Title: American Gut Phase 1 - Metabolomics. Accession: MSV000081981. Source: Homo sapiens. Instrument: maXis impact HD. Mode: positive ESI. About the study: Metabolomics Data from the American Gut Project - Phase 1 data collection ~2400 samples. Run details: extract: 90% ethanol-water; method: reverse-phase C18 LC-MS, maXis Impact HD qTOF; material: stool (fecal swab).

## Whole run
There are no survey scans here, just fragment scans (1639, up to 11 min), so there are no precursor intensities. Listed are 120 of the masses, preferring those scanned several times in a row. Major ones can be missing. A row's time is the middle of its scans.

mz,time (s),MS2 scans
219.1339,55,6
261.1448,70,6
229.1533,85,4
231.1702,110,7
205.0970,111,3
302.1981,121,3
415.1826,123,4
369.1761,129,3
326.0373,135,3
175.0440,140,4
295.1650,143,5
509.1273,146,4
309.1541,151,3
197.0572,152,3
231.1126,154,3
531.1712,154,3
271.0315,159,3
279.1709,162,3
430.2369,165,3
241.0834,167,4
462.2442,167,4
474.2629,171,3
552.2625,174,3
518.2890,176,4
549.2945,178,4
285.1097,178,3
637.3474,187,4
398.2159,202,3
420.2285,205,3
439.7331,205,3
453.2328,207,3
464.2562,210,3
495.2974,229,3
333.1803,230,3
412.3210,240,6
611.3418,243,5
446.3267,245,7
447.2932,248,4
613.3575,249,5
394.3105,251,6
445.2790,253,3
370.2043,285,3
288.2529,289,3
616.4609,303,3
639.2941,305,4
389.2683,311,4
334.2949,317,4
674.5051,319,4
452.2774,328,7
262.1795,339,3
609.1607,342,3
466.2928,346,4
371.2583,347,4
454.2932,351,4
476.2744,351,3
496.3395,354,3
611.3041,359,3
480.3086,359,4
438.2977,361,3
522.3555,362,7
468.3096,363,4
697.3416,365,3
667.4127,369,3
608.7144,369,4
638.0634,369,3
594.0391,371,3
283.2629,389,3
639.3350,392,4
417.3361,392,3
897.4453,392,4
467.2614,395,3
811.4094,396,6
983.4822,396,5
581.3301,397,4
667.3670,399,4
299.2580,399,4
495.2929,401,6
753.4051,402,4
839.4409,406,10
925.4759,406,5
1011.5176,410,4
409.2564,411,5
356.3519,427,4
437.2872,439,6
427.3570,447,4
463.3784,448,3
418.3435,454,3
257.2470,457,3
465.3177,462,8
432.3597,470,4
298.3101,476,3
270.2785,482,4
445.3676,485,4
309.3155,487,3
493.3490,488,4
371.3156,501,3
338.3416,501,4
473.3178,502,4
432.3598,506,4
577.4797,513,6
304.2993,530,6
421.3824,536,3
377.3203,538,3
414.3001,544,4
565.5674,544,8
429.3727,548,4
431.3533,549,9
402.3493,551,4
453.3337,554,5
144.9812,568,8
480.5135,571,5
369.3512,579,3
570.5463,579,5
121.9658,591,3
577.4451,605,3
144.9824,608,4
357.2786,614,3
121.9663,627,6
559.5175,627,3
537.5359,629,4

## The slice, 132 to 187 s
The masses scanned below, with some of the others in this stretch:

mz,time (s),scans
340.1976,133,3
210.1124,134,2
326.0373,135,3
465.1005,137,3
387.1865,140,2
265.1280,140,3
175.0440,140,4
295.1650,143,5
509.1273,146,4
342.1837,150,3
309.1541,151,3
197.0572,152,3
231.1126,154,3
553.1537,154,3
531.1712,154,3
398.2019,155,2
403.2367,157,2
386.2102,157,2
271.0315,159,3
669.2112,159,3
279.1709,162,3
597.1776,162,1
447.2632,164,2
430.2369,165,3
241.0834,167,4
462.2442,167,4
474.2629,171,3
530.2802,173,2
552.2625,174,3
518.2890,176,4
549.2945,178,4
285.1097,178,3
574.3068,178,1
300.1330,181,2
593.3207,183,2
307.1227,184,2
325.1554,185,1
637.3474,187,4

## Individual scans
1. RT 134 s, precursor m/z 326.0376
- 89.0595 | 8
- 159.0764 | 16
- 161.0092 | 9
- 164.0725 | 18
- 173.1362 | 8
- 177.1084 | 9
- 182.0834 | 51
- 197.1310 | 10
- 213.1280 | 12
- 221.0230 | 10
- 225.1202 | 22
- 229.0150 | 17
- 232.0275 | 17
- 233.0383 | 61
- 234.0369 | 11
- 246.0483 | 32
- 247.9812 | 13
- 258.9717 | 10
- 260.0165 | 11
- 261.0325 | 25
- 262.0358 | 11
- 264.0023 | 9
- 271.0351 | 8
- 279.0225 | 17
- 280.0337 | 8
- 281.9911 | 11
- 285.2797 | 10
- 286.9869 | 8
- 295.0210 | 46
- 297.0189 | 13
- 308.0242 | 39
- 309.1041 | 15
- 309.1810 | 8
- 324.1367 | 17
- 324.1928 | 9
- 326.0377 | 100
Ion formula probably C11H12N5O3S2+.

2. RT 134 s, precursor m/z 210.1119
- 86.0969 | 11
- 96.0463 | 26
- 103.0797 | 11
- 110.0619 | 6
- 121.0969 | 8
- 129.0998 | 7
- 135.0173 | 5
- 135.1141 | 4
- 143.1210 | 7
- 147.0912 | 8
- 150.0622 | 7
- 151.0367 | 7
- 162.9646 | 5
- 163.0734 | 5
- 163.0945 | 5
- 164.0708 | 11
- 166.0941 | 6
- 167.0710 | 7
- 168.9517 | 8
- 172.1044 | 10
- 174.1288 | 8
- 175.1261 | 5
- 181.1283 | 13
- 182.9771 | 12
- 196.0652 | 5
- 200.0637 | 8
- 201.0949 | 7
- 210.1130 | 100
Ion formula C11H16NO3+; adduct and structure open. This scan alone may not settle the call.

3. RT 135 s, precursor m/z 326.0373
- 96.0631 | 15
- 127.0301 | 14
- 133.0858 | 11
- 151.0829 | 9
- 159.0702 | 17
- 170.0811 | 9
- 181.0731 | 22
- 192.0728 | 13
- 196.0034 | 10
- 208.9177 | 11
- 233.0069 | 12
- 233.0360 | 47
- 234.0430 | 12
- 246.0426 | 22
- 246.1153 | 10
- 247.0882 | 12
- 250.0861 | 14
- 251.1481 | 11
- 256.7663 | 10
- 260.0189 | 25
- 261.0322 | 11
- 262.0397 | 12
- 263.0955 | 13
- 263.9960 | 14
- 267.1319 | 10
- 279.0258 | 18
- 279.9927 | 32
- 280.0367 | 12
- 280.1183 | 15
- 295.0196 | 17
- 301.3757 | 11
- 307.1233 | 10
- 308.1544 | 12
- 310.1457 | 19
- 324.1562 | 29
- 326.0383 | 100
No formula scored well. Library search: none.

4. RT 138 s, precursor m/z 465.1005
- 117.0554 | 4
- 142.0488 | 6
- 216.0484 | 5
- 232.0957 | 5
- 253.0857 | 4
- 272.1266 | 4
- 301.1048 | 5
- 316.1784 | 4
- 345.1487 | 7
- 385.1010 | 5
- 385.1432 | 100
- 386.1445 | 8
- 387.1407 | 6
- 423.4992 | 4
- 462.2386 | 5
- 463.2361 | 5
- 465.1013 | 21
Precursor loses SO3 to 385.1432. Fragments with one fitting formula: 142.0488 C6H8NO3+. No formula scored well. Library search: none.

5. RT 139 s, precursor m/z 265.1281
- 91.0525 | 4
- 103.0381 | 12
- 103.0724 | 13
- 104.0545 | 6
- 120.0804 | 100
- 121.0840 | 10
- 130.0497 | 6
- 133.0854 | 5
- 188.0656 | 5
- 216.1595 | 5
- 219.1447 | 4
Fragments with one fitting formula: 133.0854 C6H13O3+, 130.0497 C5H8NO3+, 120.0804 C8H10N+, 103.0381 C4H7O3+. Commonly read as 120.0804 (phenylalanine immonium), though other structures fit. No formula scored well. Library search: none.

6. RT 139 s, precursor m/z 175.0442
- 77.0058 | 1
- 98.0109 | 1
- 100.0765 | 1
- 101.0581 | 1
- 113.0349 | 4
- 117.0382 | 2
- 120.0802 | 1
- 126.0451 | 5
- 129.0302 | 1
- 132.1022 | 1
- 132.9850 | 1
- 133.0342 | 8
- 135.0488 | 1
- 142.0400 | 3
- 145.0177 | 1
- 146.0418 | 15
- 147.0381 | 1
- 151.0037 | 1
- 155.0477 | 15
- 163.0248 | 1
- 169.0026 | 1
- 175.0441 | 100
Precursor loses C2H2O to 133.0342. No formula scored well. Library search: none.

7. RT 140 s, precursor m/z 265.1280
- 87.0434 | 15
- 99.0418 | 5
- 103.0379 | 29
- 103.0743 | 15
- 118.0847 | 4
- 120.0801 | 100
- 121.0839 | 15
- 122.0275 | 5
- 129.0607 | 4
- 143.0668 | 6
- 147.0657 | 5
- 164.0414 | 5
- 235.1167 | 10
Precursor loses CH2O to 235.1167, C6H10O5 to 103.0743. Fragments with one fitting formula: 147.0657 C7H7N4+, 120.0801 C8H10N+, 103.0379 C4H7O3+, 87.0434 C4H7O2+. Commonly read as 120.0801 (phenylalanine immonium), though other structures fit. No formula scored well. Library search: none.

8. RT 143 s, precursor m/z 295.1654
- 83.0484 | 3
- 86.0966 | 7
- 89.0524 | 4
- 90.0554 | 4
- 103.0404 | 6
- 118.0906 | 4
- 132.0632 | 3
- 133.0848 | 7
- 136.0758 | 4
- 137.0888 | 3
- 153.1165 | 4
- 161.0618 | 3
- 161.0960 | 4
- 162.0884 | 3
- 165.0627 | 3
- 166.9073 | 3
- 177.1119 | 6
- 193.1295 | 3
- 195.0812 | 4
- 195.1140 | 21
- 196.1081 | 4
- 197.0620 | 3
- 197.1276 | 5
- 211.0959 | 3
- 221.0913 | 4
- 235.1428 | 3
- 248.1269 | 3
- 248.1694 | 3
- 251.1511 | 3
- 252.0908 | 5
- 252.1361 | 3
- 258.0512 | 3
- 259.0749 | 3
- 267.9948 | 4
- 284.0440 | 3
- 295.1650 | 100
Ion formula C15H23N2O4+; adduct and structure open. This scan alone may not settle the call.

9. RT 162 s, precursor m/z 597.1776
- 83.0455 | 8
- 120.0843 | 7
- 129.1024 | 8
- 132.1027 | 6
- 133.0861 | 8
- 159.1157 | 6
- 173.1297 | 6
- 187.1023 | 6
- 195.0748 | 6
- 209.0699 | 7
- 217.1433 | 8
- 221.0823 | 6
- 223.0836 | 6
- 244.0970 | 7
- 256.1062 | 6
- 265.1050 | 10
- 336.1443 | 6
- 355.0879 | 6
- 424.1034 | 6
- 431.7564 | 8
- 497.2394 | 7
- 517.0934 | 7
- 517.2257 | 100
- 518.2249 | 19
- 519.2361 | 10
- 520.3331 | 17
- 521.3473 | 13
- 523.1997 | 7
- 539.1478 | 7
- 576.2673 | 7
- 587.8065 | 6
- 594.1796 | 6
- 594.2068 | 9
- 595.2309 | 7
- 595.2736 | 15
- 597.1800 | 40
Fragments with one fitting formula: 159.1157 C12H15+, 133.0861 C6H13O3+. No formula scored well. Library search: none.

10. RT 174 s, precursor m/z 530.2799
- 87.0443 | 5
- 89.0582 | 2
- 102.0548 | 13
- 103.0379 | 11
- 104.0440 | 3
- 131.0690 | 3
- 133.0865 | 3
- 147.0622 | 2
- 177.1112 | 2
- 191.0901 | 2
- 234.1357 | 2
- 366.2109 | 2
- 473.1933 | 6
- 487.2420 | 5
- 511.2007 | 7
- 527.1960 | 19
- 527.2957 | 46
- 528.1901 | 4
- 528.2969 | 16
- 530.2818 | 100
Fragments with one fitting formula: 103.0379 C4H7O3+, 102.0548 C4H8NO2+, 87.0443 C4H7O2+. No formula scored well. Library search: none.

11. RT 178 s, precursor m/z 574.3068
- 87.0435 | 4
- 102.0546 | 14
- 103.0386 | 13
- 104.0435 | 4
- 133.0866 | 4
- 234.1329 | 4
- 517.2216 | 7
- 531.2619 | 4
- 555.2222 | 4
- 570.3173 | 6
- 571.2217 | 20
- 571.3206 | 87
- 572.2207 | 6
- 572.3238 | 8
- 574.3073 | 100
Fragments with one fitting formula: 103.0386 C4H7O3+, 102.0546 C4H8NO2+. No formula scored well. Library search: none.

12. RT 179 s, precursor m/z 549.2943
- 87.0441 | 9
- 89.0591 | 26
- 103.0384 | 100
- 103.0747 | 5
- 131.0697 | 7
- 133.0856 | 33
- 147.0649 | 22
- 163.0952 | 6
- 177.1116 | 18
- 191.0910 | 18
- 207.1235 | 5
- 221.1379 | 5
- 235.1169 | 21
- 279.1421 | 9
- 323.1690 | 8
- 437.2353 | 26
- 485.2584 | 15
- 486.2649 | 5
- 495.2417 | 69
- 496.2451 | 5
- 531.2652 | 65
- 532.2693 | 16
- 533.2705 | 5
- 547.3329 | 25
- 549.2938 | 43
Fragments with one fitting formula: 133.0856 C6H13O3+, 131.0697 C6H11O3+, 103.0384 C4H7O3+, 89.0591 C4H9O2+, 87.0441 C4H7O2+. Commonly read as 133.0856 (polyethylene glycol unit), 89.0591 (polyethylene glycol unit), though other structures fit. No formula scored well. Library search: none.

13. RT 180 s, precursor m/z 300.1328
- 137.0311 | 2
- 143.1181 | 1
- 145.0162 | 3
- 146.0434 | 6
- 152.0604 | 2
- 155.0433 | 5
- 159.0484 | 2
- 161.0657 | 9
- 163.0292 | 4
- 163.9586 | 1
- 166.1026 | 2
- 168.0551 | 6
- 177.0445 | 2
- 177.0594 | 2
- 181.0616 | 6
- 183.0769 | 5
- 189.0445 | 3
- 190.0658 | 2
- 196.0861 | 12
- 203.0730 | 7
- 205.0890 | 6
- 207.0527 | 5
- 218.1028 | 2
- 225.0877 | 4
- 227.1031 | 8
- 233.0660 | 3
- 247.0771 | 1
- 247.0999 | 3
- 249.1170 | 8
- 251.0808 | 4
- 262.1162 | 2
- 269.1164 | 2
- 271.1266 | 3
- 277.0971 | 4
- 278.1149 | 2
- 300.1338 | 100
Ion formula probably C11H19ClN7O+. This scan alone may not settle the call.

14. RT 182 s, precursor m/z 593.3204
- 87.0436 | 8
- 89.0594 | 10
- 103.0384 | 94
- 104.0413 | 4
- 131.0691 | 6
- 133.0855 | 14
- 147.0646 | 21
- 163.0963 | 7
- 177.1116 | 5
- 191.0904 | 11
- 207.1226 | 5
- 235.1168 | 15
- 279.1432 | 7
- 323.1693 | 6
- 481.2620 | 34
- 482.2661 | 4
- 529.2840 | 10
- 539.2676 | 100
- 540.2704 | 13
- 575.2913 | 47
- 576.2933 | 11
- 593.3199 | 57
Fragments with one fitting formula: 147.0646 C6H11O4+, 133.0855 C6H13O3+, 103.0384 C4H7O3+, 89.0594 C4H9O2+, 87.0436 C4H7O2+. No formula scored well. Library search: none.

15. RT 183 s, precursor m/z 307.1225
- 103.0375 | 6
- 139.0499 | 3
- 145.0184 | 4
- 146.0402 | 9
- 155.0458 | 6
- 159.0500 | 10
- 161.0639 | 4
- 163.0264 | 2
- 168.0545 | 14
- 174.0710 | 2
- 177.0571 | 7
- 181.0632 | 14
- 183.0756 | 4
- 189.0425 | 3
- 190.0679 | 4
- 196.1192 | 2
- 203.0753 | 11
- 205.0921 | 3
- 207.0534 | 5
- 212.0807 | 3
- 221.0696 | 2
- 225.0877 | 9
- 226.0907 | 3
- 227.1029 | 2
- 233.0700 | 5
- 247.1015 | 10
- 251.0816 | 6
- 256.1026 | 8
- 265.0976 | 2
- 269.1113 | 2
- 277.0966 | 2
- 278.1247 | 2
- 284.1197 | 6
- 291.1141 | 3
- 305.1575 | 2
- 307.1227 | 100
Precursor loses C2H4O2 to 247.1015, C6H10O4 to 161.0639. Fragments with one fitting formula: 139.0499 C6H7N2O2+. No formula scored well. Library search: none.

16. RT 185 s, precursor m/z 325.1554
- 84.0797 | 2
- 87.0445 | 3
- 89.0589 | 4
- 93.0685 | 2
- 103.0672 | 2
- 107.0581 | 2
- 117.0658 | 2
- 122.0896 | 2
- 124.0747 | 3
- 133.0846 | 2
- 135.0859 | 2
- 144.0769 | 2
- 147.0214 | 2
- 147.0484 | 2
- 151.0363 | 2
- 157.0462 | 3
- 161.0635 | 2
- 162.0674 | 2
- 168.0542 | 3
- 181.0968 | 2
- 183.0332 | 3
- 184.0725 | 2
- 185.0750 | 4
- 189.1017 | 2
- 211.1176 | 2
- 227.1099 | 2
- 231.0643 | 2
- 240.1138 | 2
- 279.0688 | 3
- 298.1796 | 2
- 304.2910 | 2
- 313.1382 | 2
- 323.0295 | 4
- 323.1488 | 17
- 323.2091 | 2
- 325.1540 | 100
Ion formula probably C19H21N2O3+. This scan alone may not settle the call.

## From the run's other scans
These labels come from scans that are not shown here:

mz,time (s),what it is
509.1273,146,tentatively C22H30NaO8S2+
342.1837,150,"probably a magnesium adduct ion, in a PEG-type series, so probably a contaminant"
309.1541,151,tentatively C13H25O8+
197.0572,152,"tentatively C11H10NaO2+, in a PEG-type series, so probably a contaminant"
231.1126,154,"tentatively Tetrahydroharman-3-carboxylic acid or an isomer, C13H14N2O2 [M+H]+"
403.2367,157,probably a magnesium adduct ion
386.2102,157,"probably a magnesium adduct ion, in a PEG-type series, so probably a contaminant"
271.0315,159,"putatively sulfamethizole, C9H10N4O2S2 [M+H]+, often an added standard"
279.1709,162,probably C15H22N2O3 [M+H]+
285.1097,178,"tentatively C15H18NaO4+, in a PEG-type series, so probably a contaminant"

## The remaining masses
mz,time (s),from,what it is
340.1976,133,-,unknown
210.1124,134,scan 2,probably C11H16NO3+
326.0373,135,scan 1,tentatively C11H12N5O3S2+
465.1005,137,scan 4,unknown
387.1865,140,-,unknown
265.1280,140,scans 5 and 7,unknown
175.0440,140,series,"probably a PEG-type polymer or detergent, one of a series with steps of C2H4O"
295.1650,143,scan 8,probably C15H23N2O4+
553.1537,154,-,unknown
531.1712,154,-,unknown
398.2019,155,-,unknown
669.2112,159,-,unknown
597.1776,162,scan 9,unknown
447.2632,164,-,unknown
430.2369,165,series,"probably a PEG-type polymer or detergent, one of a series with steps of C2H4O"
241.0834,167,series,"probably a PEG-type polymer or detergent, one of a series with steps of C2H4O"
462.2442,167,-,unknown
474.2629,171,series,"probably a PEG-type polymer or detergent, one of a series with steps of C2H4O"
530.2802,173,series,"probably a PEG-type polymer or detergent, one of a series with steps of C2H4O"
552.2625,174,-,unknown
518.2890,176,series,"probably a PEG-type polymer or detergent, one of a series with steps of C2H4O"
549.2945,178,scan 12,unknown
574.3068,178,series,"probably a PEG-type polymer or detergent, one of a series with steps of C2H4O"
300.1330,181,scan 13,tentatively C11H19ClN7O+
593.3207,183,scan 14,unknown
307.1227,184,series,"probably a PEG-type polymer or detergent, one of a series with steps of C2H4O"
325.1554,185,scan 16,tentatively C19H21N2O3+
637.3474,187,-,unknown